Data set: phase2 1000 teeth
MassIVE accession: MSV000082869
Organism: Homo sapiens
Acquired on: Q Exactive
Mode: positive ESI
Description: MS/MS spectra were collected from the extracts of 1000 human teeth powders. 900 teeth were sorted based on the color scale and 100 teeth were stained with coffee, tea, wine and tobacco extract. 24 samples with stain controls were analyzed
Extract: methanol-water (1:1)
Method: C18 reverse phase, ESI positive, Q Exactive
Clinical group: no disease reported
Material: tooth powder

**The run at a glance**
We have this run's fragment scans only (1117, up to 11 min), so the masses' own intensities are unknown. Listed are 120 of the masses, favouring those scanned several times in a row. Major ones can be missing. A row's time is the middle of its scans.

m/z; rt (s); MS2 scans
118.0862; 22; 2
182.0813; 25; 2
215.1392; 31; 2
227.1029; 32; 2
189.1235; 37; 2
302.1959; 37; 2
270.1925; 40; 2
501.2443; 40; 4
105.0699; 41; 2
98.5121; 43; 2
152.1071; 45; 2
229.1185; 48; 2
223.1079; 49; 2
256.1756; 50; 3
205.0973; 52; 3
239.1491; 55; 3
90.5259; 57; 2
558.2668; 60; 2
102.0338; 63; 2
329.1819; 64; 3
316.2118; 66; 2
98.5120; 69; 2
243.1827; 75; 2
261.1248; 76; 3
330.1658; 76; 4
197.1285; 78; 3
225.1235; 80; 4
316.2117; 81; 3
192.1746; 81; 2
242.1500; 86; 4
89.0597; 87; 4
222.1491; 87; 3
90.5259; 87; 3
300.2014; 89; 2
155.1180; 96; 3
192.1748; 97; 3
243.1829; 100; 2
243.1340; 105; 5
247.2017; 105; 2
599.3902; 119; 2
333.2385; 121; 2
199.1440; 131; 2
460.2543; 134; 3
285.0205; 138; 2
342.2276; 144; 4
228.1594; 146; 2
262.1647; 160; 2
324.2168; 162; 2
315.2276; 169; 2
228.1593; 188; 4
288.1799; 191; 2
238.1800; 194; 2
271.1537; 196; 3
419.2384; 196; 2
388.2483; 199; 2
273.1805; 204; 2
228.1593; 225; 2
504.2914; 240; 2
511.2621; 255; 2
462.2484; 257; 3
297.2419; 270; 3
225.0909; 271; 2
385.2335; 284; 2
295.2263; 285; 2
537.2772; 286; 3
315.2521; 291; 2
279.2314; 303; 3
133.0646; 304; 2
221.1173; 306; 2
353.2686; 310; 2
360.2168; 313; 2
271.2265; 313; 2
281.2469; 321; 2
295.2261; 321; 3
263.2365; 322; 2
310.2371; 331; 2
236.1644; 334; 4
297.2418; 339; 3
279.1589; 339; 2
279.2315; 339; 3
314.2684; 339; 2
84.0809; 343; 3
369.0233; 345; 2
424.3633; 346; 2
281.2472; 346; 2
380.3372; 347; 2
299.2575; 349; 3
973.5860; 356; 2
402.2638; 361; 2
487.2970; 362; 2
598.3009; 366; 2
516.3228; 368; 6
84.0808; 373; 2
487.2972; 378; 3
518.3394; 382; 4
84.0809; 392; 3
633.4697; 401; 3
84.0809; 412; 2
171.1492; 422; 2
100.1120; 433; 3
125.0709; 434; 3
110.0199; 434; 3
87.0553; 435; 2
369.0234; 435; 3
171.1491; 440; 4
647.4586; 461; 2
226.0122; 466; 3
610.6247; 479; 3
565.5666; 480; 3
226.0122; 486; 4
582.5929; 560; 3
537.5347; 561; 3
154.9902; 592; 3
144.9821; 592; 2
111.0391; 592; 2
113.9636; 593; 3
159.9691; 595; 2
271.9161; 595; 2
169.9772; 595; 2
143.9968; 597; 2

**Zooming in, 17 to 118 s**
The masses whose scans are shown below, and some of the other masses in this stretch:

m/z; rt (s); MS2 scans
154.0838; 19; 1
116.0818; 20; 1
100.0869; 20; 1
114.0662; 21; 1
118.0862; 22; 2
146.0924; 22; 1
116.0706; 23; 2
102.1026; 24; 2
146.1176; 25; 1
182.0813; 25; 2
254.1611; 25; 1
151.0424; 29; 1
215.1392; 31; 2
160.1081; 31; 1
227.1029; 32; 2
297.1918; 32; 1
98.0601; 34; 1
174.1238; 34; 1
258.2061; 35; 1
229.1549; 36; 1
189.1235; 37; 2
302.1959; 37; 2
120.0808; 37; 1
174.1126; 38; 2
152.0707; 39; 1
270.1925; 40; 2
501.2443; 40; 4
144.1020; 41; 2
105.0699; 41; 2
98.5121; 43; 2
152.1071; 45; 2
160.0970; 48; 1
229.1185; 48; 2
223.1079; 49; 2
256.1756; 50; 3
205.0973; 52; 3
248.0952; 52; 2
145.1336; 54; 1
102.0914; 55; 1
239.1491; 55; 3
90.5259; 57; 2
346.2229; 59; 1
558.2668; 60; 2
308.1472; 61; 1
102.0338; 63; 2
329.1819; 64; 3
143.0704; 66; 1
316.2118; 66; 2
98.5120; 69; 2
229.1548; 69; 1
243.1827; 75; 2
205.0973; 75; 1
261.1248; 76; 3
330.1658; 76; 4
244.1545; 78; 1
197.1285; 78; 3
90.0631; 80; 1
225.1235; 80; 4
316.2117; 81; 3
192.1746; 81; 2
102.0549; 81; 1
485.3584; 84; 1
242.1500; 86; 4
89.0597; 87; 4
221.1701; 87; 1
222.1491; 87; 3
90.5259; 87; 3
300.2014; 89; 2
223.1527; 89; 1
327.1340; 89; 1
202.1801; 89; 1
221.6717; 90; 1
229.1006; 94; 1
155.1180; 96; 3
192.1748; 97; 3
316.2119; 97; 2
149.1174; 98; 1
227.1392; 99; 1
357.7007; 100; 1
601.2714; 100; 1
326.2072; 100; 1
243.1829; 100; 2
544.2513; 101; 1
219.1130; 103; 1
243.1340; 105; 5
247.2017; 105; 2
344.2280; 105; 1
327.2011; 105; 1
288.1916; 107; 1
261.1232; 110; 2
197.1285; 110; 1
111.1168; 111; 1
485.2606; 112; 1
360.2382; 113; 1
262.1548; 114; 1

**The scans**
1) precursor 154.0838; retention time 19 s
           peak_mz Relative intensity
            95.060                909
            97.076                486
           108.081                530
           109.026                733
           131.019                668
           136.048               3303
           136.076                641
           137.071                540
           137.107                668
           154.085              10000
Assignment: The ion is C6H13NNaO2+. Another ion of the same compound would help confirm this.

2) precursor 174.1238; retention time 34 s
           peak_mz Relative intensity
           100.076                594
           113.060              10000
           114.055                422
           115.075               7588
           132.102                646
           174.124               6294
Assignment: C7H16N3O2+; most likely C7H15N3O2 as [M+H]+. No structure assigned. Confidence 0.82.
Peak assignments:
100.076: C5H10NO+ (C2H6N2O lost)
113.060: C6H9O2+ (CH7N3 lost)
114.055: C5H8NO2+ (C2H8N2 lost)
115.075: C6H11O2+ (CH5N3 lost)
132.102: C6H14NO2+ (CH2N2 lost)
174.124: C7H16N3O2+ (precursor)

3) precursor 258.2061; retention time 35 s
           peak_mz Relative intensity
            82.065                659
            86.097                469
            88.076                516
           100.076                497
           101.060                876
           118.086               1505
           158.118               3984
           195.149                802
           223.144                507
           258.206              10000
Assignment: C14H28NO3+; most likely C14H27NO3 as [M+H]+. No structure assigned. Confidence 0.98.
Chance of each structure for C14H27NO3 [M+H]+:
CCC(=O)OCCN1C(C)(C)CC(O)CC1(C)C (0.09)
CC1(C)CC(O)CC(C)(C)N1CCCCC(=O)O (in silico) (0.08)
other (0.83)
Peak assignments:
82.065: C5H8N+
86.097: C5H12N+
88.076: C4H10NO+
100.076: C5H10NO+
101.060: C5H9O2+
118.086: C5H12NO2+
158.118: C8H16NO2+
258.206: C14H28NO3+ (precursor)

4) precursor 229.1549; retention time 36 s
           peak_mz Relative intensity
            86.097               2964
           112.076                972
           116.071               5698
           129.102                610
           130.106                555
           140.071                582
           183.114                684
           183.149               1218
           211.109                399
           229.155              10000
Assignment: C11H21N2O3+; most likely C11H20N2O3 as [M+H]+. No structure assigned. Confidence 0.97. Likely class: Carboxylic acids and derivatives.
Chance of each structure for C11H20N2O3 [M+H]+:
Leucylproline, CC(C)CC(N)C(=O)N1CCCC1C(=O)O (0.05)
Pro-ile, CCC(C)C(NC(=O)C1CCCN1)C(=O)O (0.04)
H-Ile-Pro-OH, CCC(C)C(N)C(=O)N1CCCC1C(=O)O (0.04)
other (0.87)
Peak assignments:
86.097: C5H12N+
112.076: C6H10NO+
116.071: C5H10NO2+
129.102: C6H13N2O+
140.071: C7H10NO2+ (C4H11NO lost)
183.114: C9H15N2O2+ (C2H6O lost)
183.149: C10H19N2O+ (CH2O2 lost)
229.155: C11H21N2O3+ (precursor)

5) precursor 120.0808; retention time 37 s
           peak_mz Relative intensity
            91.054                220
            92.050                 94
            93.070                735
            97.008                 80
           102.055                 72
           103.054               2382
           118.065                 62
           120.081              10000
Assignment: The ion is C8H10N+. Confidence 1.00.
Peak assignments:
91.054: C7H7+ (CH3N lost)
93.070: C7H9+ (HCN lost)
103.054: C8H7+ (NH3 lost)
120.081: C8H10N+ (precursor)

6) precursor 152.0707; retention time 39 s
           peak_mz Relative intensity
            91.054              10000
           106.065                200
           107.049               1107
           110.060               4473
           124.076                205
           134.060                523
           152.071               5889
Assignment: The ion is C8H10NO2+. Confidence 1.00.
Peak assignments:
91.054: C7H7+ (CH3NO2 lost)
107.049: C7H7O+ (CH3NO lost)
110.060: C6H8NO+ (C2H2O lost)
134.060: C8H8NO+ (H2O lost)
152.071: C8H10NO2+ (precursor)

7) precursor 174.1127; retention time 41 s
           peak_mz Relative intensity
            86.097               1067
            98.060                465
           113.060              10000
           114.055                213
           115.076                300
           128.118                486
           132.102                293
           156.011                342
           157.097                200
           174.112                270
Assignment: The ion is C8H16NO3+. Confidence 1.00.
Peak assignments:
86.097: C5H12N+ (C3H4O3 lost)
98.060: C5H8NO+ (C3H8O2 lost)
113.060: C6H9O2+ (C2H7NO lost)
174.112: C8H16NO3+ (precursor)

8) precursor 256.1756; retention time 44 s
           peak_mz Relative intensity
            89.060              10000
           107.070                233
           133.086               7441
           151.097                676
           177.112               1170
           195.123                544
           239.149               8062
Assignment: [M+NH4]+ of C10H22O6: pentaethylene glycol, OCCOCCOCCOCCOCCO. Confidence 0.91. Likely class: Organooxygen compounds.
Chance of each structure for C10H22O6 [M+NH4]+:
pentaethylene glycol, OCCOCCOCCOCCOCCO (0.91)
other (0.09)
Peak assignments:
89.060: C4H9O2+
133.086: C6H13O3+
151.097: C6H15O4+
177.112: C8H17O4+
195.123: C8H19O5+ (C2H7NO lost)
239.149: C10H23O6+ (NH3 lost)

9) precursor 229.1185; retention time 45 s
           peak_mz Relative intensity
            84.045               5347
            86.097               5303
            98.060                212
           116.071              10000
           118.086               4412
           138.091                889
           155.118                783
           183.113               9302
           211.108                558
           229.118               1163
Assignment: [M+H]+ of C10H16N2O4. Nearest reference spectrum Pyroglutamylvaline, C(NC(=O)C1CCC(=O)N1)(C(=O)O)C(C)C; the fit is partial, so an isomer is as likely. Compound class: Organic acids and derivatives / Carboxylic acids and derivatives.
Peak assignments:
84.045: C4H6NO+
86.097: C5H12N+
116.071: C5H10NO2+
118.086: C5H12NO2+
138.091: C8H12NO+ (C2H5NO3 lost)
155.118: C8H15N2O+ (C2H2O3 lost)
183.113: C9H15N2O2+ (CH2O2 lost)
211.108: C10H15N2O3+ (H2O lost)
229.118: C10H17N2O4+ (precursor)

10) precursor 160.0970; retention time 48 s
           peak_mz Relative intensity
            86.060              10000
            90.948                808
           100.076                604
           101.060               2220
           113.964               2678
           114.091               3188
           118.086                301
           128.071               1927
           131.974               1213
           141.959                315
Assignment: Formula C7H13NO3, ion [M+H]+. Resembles C2:0 N-Acyl 5-aminovaleric acid (CC(=O)NCCCCC(=O)O) but not peak for peak; possibly an isomer. Compound class: Lipids and lipid-like molecules / Fatty Acyls.
Peak assignments:
86.060: C4H8NO+ (C3H6O2 lost)
100.076: C5H10NO+ (C2H4O2 lost)
101.060: C5H9O2+ (C2H5NO lost)
118.086: C5H12NO2+ (C2H2O lost)
128.071: C6H10NO2+ (CH4O lost)

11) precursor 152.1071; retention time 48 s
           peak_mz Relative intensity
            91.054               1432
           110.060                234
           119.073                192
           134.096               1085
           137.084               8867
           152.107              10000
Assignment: C9H14NO+; most likely C9H13NO as [M+H]+. No structure assigned. Confidence 0.94.
Peak assignments:
91.054: C7H7+ (C2H7NO lost)
134.096: C9H12N+ (H2O lost)
137.084: C8H11NO+•
152.107: C9H14NO+ (precursor)

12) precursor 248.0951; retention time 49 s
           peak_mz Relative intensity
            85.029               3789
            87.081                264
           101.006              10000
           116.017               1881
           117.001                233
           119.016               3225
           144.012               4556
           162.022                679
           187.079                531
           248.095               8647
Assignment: Best ion formula, uncertain: C10H18NO4S+. Confidence 0.74.
Peak assignments:
85.029: C4H5O2+
101.006: C4H5OS+
116.017: C4H6NOS+
119.016: C4H7O2S+
144.012: C5H6NO2S+
162.022: C5H8NO3S+ (C5H10O lost)
187.079: C9H15O2S+ (CH3NO2 lost)
248.095: C10H18NO4S+ (precursor)

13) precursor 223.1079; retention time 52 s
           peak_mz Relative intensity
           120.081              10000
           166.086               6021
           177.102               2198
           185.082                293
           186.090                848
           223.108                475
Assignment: Neutral formula C11H14N2O3 ([M+H]+); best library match Glycyl-L-phenylalanine, SMILES NCC(=O)NC(Cc1ccccc1)C(=O)O. Isomers are not excluded. Belongs to Organic acids and derivatives / Carboxylic acids and derivatives.
Peak assignments:
120.081: C8H10N+ phenylalanine immonium
166.086: C9H12NO2+ (C2H3NO lost)
177.102: C10H13N2O+ (CH2O2 lost)
223.108: C11H15N2O3+ (precursor)

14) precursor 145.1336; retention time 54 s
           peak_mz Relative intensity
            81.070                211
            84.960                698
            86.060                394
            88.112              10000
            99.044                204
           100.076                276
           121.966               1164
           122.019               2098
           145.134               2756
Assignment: C7H17N2O+; most likely C7H16N2O as [M+H]+. No structure assigned. Confidence 0.99. Likely class: Carboxylic acids and derivatives.
Chance of each structure for C7H16N2O [M+H]+:
2-amino-N-(3-methylbutyl)acetamide, CC(C)CCNC(=O)CN (in silico) (0.04)
2-amino-N-(2-methylbutyl)acetamide, CCC(C)CNC(=O)CN (in silico) (0.04)
2-amino-N-pentylacetamide, CCCCCNC(=O)CN (in silico) (0.03)
other (0.89)
Peak assignments:
88.112: C5H14N+ (C2H3NO lost)
145.134: C7H17N2O+ (precursor)

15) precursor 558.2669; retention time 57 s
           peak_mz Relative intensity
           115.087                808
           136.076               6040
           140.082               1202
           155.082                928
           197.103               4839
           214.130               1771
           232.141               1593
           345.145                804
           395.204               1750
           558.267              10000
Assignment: C26H36N7O7+; most likely C26H35N7O7 as [M+H]+. No structure assigned. Confidence 1.00. Likely class: Polypeptides.
Chance of each structure for C26H35N7O7 [M+H]+:
N=C(N)NCCCC(NC(=O)CN)C(=O)NC(Cc1ccc(O)cc1)C(=O)NC(Cc1ccc(O)cc1)C(=O)O (in silico) (0.13)
other (0.87)
Peak assignments:
115.087: C5H11N2O+
136.076: C8H10NO+
140.082: C6H10N3O+
155.082: C7H11N2O2+
197.103: C8H13N4O2+
214.130: C8H16N5O2+
232.141: C8H18N5O3+
345.145: C18H21N2O5+
395.204: C17H27N6O5+
558.267: C26H36N7O7+ (precursor)

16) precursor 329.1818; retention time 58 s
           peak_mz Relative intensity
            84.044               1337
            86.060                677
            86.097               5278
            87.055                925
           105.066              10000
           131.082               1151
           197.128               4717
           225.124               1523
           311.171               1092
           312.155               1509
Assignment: C14H25N4O5+; most likely C14H24N4O5 as [M+H]+. No structure assigned. Confidence 0.93.
Chance of each structure for C14H24N4O5 [M+H]+:
CC(C)CC(NC(=O)C1CCC(=O)N1)C(=O)NC(CO)C(N)=O (in silico) (0.19)
other (0.81)
Peak assignments:
84.044: C4H6NO+
86.060: C4H8NO+
86.097: C5H12N+
87.055: C3H7N2O+
105.066: C3H9N2O2+
131.082: C5H11N2O2+
197.128: C10H17N2O2+
225.124: C11H17N2O3+
311.171: C14H23N4O4+ (H2O lost)
312.155: C14H22N3O5+ (NH3 lost)

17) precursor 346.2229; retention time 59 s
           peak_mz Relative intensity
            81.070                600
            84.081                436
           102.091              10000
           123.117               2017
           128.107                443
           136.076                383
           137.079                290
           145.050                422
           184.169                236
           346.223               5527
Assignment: C17H32NO6+; most likely C17H31NO6 as [M+H]+. No structure assigned. Confidence 0.99.
Chance of each structure for C17H31NO6 [M+H]+:
CC1(C)CC(OC(=O)CCC(=O)OCCO)CC(C)(C)N1CCO (in silico) (0.16)
CC1(C)CC(OCCOC(=O)CCC(=O)O)CC(C)(C)N1CCO (in silico) (0.05)
other (0.79)
Peak assignments:
81.070: C6H9+
84.081: C5H10N+
102.091: C5H12NO+
123.117: C9H15+
128.107: C7H14NO+
145.050: C6H9O4+
346.223: C17H32NO6+ (precursor)

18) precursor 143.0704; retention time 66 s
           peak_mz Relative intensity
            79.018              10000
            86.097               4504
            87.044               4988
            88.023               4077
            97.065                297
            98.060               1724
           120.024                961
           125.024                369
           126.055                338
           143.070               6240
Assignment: Fragments with one fitting formula: 98.060 C5H8NO+, 87.044 C4H7O2+.

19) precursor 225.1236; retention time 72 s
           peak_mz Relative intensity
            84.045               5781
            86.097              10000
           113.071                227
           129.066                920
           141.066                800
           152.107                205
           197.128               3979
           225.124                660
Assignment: The ion is C11H17N2O3+. Confidence 1.00. Likely class: Carboxylic acids and derivatives.
Peak assignments:
84.045: C4H6NO+
86.097: C5H12N+
129.066: C5H9N2O2+ (C6H8O lost)
141.066: C6H9N2O2+ (C5H8O lost)
197.128: C10H17N2O2+ (CO lost)
225.124: C11H17N2O3+ (precursor)

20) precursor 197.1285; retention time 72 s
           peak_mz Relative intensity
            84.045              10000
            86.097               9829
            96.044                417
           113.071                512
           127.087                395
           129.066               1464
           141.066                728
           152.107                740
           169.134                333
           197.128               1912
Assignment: The ion is C10H17N2O2+. Confidence 0.93. Likely class: Carboxylic acids and derivatives.
Peak assignments:
84.045: C4H6NO+
86.097: C5H12N+
96.044: C5H6NO+
113.071: C5H9N2O+ (C5H8O lost)
129.066: C5H9N2O2+ (C5H8 lost)
141.066: C6H9N2O2+ (C4H8 lost)
152.107: C9H14NO+ (CH3NO lost)
197.128: C10H17N2O2+ (precursor)

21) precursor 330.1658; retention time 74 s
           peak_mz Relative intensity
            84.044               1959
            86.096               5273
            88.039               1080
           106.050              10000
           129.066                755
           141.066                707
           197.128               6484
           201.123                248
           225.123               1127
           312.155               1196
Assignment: The ion is C14H24N3O6+. Confidence 1.00. Likely class: Carboxylic acids and derivatives.
Chance of each structure:
Glu-Leu-Ser, CC(C)CC(NC(=O)C(N)CCC(=O)O)C(=O)NC(CO)C(=O)O as [M+H-H2O]+ (0.12)
CC(C)CC(NC(=O)C1CCC(=O)N1)C(=O)NC(CO)C(=O)O as [M+H]+ (in silico) (0.07)
Glu-Ile-Ser, CCC(C)C(NC(=O)C(N)CCC(=O)O)C(=O)NC(CO)C(=O)O as [M+H-H2O]+ (0.04)
other (0.77)
Peak assignments:
84.044: C4H6NO+
86.096: C5H12N+
88.039: C3H6NO2+
106.050: C3H8NO3+
129.066: C5H9N2O2+
141.066: C6H9N2O2+
197.128: C10H17N2O2+
225.123: C11H17N2O3+
312.155: C14H22N3O5+ (H2O lost)

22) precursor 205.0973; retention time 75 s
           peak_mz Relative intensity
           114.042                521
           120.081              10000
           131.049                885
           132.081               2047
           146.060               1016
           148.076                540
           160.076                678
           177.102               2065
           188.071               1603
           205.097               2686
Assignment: The ion is C11H13N2O2+. Confidence 1.00. Likely class: Carboxylic acids and derivatives.
Chance of each structure for C11H12N2O2 [M+H]+:
O=C1CNC(=O)C(Cc2ccccc2)N1 (0.25)
other (0.75)
Peak assignments:
120.081: C8H10N+ (C3H3NO2 lost)
131.049: C9H7O+ (C2H6N2O lost)
132.081: C9H10N+ (C2H3NO2 lost)
146.060: C9H8NO+ (C2H5NO lost)
148.076: C9H10NO+ (C2H3NO lost)
160.076: C10H10NO+ (CH3NO lost)
177.102: C10H13N2O+ (CO lost)
188.071: C11H10NO2+ (NH3 lost)
205.097: C11H13N2O2+ (precursor)

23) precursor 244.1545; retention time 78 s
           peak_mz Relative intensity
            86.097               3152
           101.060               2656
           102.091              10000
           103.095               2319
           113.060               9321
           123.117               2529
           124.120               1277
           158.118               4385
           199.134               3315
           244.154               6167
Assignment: The ion is C12H22NO4+. Confidence 0.99. Likely class: Carboxylic acids and derivatives.
Peak assignments:
86.097: C5H12N+
101.060: C5H9O2+
102.091: C5H12NO+
113.060: C6H9O2+
123.117: C9H15+
158.118: C8H16NO2+ (C4H6O2 lost)
199.134: C11H19O3+ (CH3NO lost)
244.154: C12H22NO4+ (precursor)

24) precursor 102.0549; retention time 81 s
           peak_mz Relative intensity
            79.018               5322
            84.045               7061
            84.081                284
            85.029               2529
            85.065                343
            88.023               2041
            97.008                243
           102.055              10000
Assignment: C4H8NO2+; most likely C4H7NO2 as [M+H]+. No structure assigned. Confidence 0.99.
Chance of each structure:
.gamma.-Amino-.beta.-hydroxybutyric acid, NCC(O)CC(=O)O as [M+H-H2O]+ (0.19)
4-aminobut-2-enoic acid, NCC=CC(=O)O as [M+H]+ (0.04)
3-iminobutanoic acid, CC(=N)CC(=O)O as [M+H]+ (0.03)
other (0.74)
Peak assignments:
84.045: C4H6NO+ (H2O lost)
85.029: C4H5O2+ (NH3 lost)
102.055: C4H8NO2+ (precursor)

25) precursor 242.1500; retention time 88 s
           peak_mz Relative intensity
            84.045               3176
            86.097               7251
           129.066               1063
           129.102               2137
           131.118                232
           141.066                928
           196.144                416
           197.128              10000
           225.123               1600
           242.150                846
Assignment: The ion is C11H20N3O3+. Confidence 1.00. Likely class: Carboxylic acids and derivatives.
Peak assignments:
84.045: C4H6NO+
86.097: C5H12N+
129.066: C5H9N2O2+
129.102: C6H13N2O+
141.066: C6H9N2O2+
196.144: C10H18N3O+ (CH2O2 lost)
197.128: C10H17N2O2+ (CH3NO lost)
225.123: C11H17N2O3+ (NH3 lost)
242.150: C11H20N3O3+ (precursor)

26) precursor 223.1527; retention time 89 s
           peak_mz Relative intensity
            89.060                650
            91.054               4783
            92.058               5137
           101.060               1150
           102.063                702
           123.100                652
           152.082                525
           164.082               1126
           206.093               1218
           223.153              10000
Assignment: The ion is C13H20NO2+. The selected precursor is its M+1 isotope peak.

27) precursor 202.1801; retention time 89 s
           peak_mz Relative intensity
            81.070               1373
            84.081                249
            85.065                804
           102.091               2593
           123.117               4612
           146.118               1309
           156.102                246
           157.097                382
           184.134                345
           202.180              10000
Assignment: Tentative: 4-Hydroxy-1-(2-hydroxyethyl)-2,2,6,6-tetramethylpiperidine (C11H23NO2, [M+H]+), CC1(C)CC(O)CC(C)(C)N1CCO, or a close isomer.
Peak assignments:
81.070: C6H9+
84.081: C5H10N+
85.065: C5H9O+
102.091: C5H12NO+
123.117: C9H15+
146.118: C7H16NO2+ (C4H8 lost)
202.180: C11H24NO2+ (precursor)

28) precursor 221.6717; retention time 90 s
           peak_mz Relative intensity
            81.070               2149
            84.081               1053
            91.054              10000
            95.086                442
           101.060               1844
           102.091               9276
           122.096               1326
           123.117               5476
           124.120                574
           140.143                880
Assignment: Unassigned.

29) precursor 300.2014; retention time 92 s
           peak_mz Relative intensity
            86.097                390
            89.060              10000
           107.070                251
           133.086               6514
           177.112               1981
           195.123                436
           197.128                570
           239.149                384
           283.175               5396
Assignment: [M+NH4]+ of C12H26O7: Hexaethylene glycol, OCCOCCOCCOCCOCCOCCO. Confidence 0.95. Likely class: Organooxygen compounds.
Chance of each structure for C12H26O7 [M+NH4]+:
Hexaethylene glycol, OCCOCCOCCOCCOCCOCCO (0.95)
other (0.05)
Peak assignments:
89.060: C4H9O2+
133.086: C6H13O3+
195.123: C8H19O5+
283.175: C12H27O7+ (NH3 lost)

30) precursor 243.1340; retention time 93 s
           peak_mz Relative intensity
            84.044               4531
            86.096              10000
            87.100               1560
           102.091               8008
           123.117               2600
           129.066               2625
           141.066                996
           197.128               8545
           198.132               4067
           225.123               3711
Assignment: C11H19N2O4+; most likely C11H18N2O4 as [M+H]+. No structure assigned. Confidence 0.89. Likely class: Carboxylic acids and derivatives.
Chance of each structure for C11H18N2O4 [M+H]+:
CC(C)CC1NC(=O)C(CCC(=O)O)NC1=O (0.15)
Pyroglutamylleucine, CC(C)CC(NC(=O)C1CCC(=O)N1)C(=O)O (0.06)
3-(5-butan-2-yl-3,6-dioxopiperazin-2-yl)propanoic acid, CCC(C)C1NC(=O)C(CCC(=O)O)NC1=O (0.04)
PyroglutamylIsoleucine, CCC(C)C(NC(=O)C1CCC(=O)N1)C(=O)O (0.03)
other (0.72)
Peak assignments:
84.044: C4H6NO+
86.096: C5H12N+
102.091: C5H12NO+
123.117: C9H15+
129.066: C5H9N2O2+
141.066: C6H9N2O2+
197.128: C10H17N2O2+ (CH2O2 lost)
225.123: C11H17N2O3+ (H2O lost)

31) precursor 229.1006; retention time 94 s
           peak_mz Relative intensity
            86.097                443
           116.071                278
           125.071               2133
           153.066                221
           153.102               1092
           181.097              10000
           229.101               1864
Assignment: The ion is C10H17N2O2S+. Confidence 1.00.
Peak assignments:
86.097: C5H12N+
125.071: C6H9N2O+
153.102: C8H13N2O+ (C2H4OS lost)
181.097: C9H13N2O2+ (CH4S lost)
229.101: C10H17N2O2S+ (precursor)

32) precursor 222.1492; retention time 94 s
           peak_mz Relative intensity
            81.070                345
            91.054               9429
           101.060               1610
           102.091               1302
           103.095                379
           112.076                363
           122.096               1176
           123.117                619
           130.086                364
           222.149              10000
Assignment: The ion is C13H20NO2+. Confidence 1.00.
Peak assignments:
91.054: C7H7+
101.060: C5H9O2+
102.091: C5H12NO+
122.096: C8H12N+
123.117: C9H15+ (C4H5NO2 lost)
222.149: C13H20NO2+ (precursor)

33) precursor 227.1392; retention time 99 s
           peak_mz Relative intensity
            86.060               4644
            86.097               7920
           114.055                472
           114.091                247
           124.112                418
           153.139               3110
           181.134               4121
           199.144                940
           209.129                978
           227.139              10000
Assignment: C11H19N2O3+; most likely C11H18N2O3 as [M+H]+. No structure assigned. Confidence 0.98. Likely class: Carboxylic acids and derivatives.
Chance of each structure for C11H18N2O3 [M+H]+:
CC(C)CC1NC(=O)C2C(O)CCN2C1=O (0.27)
cyclo(L-Leu-L-4-Hyp), CC(C)CC1NC(=O)C2CC(O)CN2C1=O (0.12)
cyclo(2-Hydroxy-Pro-Leu), CC(C)CC1NC(=O)C2(O)CCCN2C1=O (0.09)
CCC(C)C1NC(=O)C2C(O)CCN2C1=O (0.06)
CC(C)CC1N=C(O)C2CCC(O)N2C1=O (0.06)
other (0.40)
Peak assignments:
86.060: C4H8NO+
86.097: C5H12N+
114.055: C5H8NO2+
124.112: C8H14N+
153.139: C9H17N2+ (C2H2O3 lost)
181.134: C10H17N2O+ (CH2O2 lost)
199.144: C10H19N2O2+ (CO lost)
209.129: C11H17N2O2+ (H2O lost)
227.139: C11H19N2O3+ (precursor)

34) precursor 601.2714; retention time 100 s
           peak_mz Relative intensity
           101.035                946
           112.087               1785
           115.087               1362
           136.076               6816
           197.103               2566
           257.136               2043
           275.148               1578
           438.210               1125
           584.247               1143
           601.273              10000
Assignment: C27H37N8O8+; most likely C27H36N8O8 as [M+H]+. No structure assigned. Confidence 0.99. Likely class: Polypeptides.
Chance of each structure for C27H36N8O8 [M+H]+:
N=C(N)NCCCC(NC(=O)CNC(N)=O)C(=O)NC(Cc1ccc(O)cc1)C(=O)NC(Cc1ccc(O)cc1)C(=O)O (in silico) (0.17)
other (0.83)
Peak assignments:
101.035: C3H5N2O2+
112.087: C5H10N3+
115.087: C5H11N2O+
136.076: C8H10NO+
197.103: C8H13N4O2+
257.136: C9H17N6O3+
438.210: C18H28N7O6+
584.247: C27H34N7O8+ (NH3 lost)
601.273: C27H37N8O8+ (precursor)

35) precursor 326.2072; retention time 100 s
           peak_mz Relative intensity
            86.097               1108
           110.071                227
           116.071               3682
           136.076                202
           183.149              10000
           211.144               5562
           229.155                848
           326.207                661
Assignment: C16H28N3O4+; most likely C16H27N3O4 as [M+H]+. No structure assigned. Confidence 1.00.
Chance of each structure for C16H27N3O4 [M+H]+:
Pro-Ile-Pro, CCC(C)C(NC(=O)C1CCCN1)C(=O)N1CCCC1C(=O)O (0.47)
Pro-Leu-Pro, CC(C)CC(NC(=O)C1CCCN1)C(=O)N1CCCC1C(=O)O (0.14)
other (0.39)
Peak assignments:
86.097: C5H12N+
116.071: C5H10NO2+
183.149: C10H19N2O+
211.144: C11H19N2O2+
229.155: C11H21N2O3+ (C5H7NO lost)
326.207: C16H28N3O4+ (precursor)

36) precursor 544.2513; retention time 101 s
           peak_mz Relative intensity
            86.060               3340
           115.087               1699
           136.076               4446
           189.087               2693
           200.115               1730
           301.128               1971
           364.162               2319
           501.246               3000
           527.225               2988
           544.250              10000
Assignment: C25H34N7O7+; most likely C25H33N7O7 as [M+H]+. No structure assigned. Confidence 0.99. Likely class: Polypeptides.
Chance of each structure for C25H33N7O7 [M+H]+:
N=C(N)NCCCC(NC(N)=O)C(=O)NC(Cc1ccc(O)cc1)C(=O)NC(Cc1ccc(O)cc1)C(=O)O (in silico) (0.15)
other (0.85)
Peak assignments:
86.060: C4H8NO+
115.087: C5H11N2O+
136.076: C8H10NO+
189.087: C7H13N2O4+
200.115: C7H14N5O2+
364.162: C16H22N5O5+
501.246: C24H33N6O6+ (HNCO lost)
527.225: C25H31N6O7+ (NH3 lost)
544.250: C25H34N7O7+ (precursor)

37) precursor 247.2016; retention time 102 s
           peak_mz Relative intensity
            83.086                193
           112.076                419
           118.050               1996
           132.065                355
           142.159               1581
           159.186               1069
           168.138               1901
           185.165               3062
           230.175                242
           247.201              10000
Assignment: C12H27N2O3+; most likely C12H26N2O3 as [M+H]+. No structure assigned. Confidence 0.86. Likely class: Carboxylic acids and derivatives.
Chance of each structure for C12H26N2O3 [M+H]+:
NCCCCCCCCCNC(=O)OCCO (in silico) (0.13)
other (0.87)
Peak assignments:
83.086: C6H11+
112.076: C6H10NO+
118.050: C4H8NO3+
132.065: C5H10NO3+
142.159: C9H20N+
159.186: C9H23N2+ (C3H4O3 lost)
168.138: C10H18NO+
185.165: C10H21N2O+ (C2H6O2 lost)
230.175: C12H24NO3+ (NH3 lost)
247.201: C12H27N2O3+ (precursor)

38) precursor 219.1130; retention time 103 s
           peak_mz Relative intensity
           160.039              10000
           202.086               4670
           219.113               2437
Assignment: C12H15N2O2+; most likely C12H14N2O2 as [M+H]+. No structure assigned. Confidence 0.99. Likely class: Isoindoles and derivatives.
Chance of each structure for C12H14N2O2 [M+H]+:
2-(4-aminobutyl)isoindole-1,3-dione, NCCCCN1C(=O)c2ccccc2C1=O (0.13)
2-(3-aminobutyl)isoindole-1,3-dione, CC(N)CCN1C(=O)c2ccccc2C1=O (0.04)
2-(3-amino-2-methylpropyl)isoindole-1,3-dione, CC(CN)CN1C(=O)c2ccccc2C1=O (0.03)
2-[(2R)-2-aminobutyl]isoindole-1,3-dione, CCC(N)CN1C(=O)c2ccccc2C1=O (0.03)
other (0.77)
Peak assignments:
160.039: C9H6NO2+ (C3H9N lost)
202.086: C12H12NO2+ (NH3 lost)
219.113: C12H15N2O2+ (precursor)

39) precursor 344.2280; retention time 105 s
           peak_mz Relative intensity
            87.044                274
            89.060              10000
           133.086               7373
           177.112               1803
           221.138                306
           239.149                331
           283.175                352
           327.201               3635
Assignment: [M+NH4]+ of C14H30O8: heptaethylene glycol, OCCOCCOCCOCCOCCOCCOCCO. Confidence 0.96. Likely class: Organooxygen compounds.
Chance of each structure for C14H30O8 [M+NH4]+:
heptaethylene glycol, OCCOCCOCCOCCOCCOCCOCCO (0.96)
other (0.04)
Peak assignments:
89.060: C4H9O2+
133.086: C6H13O3+
177.112: C8H17O4+
327.201: C14H31O8+ (NH3 lost)

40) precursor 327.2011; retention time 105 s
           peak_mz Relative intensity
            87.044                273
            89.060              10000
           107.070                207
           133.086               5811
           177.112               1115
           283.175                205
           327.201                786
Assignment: Comes out with scan 39, and the two masses fit one molecule, C14H30O8, as [M+NH4]+ there and [M+H]+ here. So this ion is probably C14H31O8+.
Peak assignments:
89.060: C4H9O2+
133.086: C6H13O3+
177.112: C8H17O4+
327.201: C14H31O8+ (precursor)

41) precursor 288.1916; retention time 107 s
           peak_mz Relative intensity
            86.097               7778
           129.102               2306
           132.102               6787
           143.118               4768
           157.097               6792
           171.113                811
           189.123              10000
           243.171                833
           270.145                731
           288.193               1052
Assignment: C13H26N3O4+; most likely C13H25N3O4 as [M+H]+. No structure assigned. Confidence 1.00. Likely class: Polypeptides.
Chance of each structure for C13H25N3O4 [M+H]+:
Val-Gly-Leu, CC(C)CC(NC(=O)CNC(=O)C(N)C(C)C)C(=O)O (0.23)
Val-Gly-Ile, CCC(C)C(NC(=O)CNC(=O)C(N)C(C)C)C(=O)O (0.16)
other (0.61)
Peak assignments:
86.097: C5H12N+
129.102: C6H13N2O+
132.102: C6H14NO2+
143.118: C7H15N2O+
157.097: C7H13N2O2+
171.113: C8H15N2O2+
189.123: C8H17N2O3+ (C5H9NO lost)
243.171: C12H23N2O3+ (CH3NO lost)
288.193: C13H26N3O4+ (precursor)

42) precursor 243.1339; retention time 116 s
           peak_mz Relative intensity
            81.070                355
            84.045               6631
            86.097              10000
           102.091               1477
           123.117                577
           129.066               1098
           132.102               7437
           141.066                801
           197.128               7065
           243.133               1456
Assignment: C11H19N2O4+; most likely C11H18N2O4 as [M+H]+. No structure assigned. Confidence 0.82. Likely class: Carboxylic acids and derivatives.
Chance of each structure for C11H18N2O4 [M+H]+:
3-(5-butan-2-yl-3,6-dioxopiperazin-2-yl)propanoic acid, CCC(C)C1NC(=O)C(CCC(=O)O)NC1=O (0.07)
PyroglutamylIsoleucine, CCC(C)C(NC(=O)C1CCC(=O)N1)C(=O)O (0.06)
Pyroglutamylleucine, CC(C)CC(NC(=O)C1CCC(=O)N1)C(=O)O (0.05)
other (0.82)
Peak assignments:
84.045: C4H6NO+
86.097: C5H12N+
102.091: C5H12NO+
123.117: C9H15+
129.066: C5H9N2O2+
132.102: C6H14NO2+
141.066: C6H9N2O2+
197.128: C10H17N2O2+ (CH2O2 lost)
243.133: C11H19N2O4+ (precursor)

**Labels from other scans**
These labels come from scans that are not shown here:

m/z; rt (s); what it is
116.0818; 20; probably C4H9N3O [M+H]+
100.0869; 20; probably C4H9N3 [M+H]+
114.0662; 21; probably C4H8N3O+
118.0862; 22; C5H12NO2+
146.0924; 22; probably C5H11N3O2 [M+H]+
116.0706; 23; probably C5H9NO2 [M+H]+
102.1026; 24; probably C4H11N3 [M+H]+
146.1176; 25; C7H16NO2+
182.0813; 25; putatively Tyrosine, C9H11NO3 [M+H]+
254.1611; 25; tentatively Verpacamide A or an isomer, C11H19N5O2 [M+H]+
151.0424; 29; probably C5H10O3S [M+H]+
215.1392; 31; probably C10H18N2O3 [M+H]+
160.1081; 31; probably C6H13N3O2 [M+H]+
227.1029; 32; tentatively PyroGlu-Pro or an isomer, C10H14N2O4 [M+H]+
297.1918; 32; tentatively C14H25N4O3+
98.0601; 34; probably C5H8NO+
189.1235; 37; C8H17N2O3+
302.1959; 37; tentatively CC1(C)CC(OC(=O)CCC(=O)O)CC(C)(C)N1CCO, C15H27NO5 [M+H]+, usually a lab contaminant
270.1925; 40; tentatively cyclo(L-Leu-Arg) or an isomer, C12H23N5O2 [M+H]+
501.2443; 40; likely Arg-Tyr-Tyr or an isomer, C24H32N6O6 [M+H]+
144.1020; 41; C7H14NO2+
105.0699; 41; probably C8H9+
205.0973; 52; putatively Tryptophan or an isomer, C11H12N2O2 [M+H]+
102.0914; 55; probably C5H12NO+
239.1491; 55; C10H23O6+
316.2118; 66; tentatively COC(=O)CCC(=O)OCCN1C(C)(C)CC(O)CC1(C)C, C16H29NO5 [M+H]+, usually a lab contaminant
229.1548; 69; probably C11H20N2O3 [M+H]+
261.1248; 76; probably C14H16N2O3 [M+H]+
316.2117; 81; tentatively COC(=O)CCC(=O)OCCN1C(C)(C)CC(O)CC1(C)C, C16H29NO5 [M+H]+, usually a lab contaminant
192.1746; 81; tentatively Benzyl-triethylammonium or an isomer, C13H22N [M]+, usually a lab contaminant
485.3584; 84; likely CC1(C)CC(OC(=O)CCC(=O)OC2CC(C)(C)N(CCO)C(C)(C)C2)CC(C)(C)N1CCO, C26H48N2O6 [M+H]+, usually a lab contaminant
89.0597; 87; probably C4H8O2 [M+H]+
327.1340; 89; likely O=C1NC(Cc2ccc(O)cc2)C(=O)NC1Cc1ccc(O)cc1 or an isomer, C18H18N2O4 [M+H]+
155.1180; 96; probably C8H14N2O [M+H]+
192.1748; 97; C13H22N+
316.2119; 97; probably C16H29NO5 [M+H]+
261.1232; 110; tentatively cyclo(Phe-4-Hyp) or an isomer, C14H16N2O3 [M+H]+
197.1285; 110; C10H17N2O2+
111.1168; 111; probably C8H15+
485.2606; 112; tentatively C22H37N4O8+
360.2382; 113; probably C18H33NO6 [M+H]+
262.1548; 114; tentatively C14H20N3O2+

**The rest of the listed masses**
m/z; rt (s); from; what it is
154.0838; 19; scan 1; probably C6H13NNaO2+
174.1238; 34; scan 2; probably C7H15N3O2 [M+H]+
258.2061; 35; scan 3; probably C14H27NO3 [M+H]+
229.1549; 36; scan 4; probably C11H20N2O3 [M+H]+
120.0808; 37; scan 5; C8H10N+
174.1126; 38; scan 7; C8H16NO3+
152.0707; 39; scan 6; C8H10NO2+
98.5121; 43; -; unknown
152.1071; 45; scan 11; probably C9H13NO [M+H]+
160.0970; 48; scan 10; tentatively C2:0 N-Acyl 5-aminovaleric acid or an isomer, C7H13NO3 [M+H]+
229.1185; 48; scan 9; tentatively Pyroglutamylvaline or an isomer, C10H16N2O4 [M+H]+
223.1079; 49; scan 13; putatively Glycyl-L-phenylalanine, C11H14N2O3 [M+H]+
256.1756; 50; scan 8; pentaethylene glycol, C10H22O6 [M+NH4]+, usually a lab contaminant
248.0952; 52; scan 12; tentatively C10H18NO4S+
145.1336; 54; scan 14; probably C7H16N2O [M+H]+
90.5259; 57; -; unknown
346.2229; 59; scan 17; probably C17H31NO6 [M+H]+
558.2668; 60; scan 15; probably C26H35N7O7 [M+H]+
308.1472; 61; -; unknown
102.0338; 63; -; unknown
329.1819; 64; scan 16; probably C14H24N4O5 [M+H]+
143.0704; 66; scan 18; unknown
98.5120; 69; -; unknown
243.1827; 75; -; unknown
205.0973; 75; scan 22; C11H13N2O2+
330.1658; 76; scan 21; C14H24N3O6+
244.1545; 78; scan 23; C12H22NO4+
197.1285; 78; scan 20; C10H17N2O2+
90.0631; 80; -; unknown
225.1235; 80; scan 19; C11H17N2O3+
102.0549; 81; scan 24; probably C4H7NO2 [M+H]+
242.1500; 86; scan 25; C11H20N3O3+
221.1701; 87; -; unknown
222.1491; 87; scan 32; C13H20NO2+
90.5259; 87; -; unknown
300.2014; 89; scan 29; Hexaethylene glycol, C12H26O7 [M+NH4]+, usually a lab contaminant
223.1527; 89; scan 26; perhaps an isotope peak of C13H20NO2+
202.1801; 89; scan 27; tentatively 4-Hydroxy-1-(2-hydroxyethyl)-2,2,6,6-tetramethylpiperidine or an isomer, C11H23NO2 [M+H]+, usually a lab contaminant
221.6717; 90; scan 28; unknown
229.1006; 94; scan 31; C10H17N2O2S+
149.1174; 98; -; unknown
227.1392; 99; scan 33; probably C11H18N2O3 [M+H]+
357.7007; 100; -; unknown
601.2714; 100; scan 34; probably C27H36N8O8 [M+H]+
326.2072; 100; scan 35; probably C16H27N3O4 [M+H]+
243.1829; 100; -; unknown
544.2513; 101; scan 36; probably C25H33N7O7 [M+H]+
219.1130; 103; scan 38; probably C12H14N2O2 [M+H]+
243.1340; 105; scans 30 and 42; probably C11H18N2O4 [M+H]+
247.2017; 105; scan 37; probably C12H26N2O3 [M+H]+
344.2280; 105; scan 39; heptaethylene glycol, C14H30O8 [M+NH4]+, usually a lab contaminant
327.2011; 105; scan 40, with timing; probably [M+H]+ of the molecule that gives 344.2280 (heptaethylene glycol), usually a lab contaminant
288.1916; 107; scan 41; probably C13H25N3O4 [M+H]+

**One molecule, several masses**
- At 105 s, 2 masses probably come from one molecule, heptaethylene glycol (C14H30O8), usually a lab contaminant: 344.2280 [M+NH4]+ and 327.2011 [M+H]+.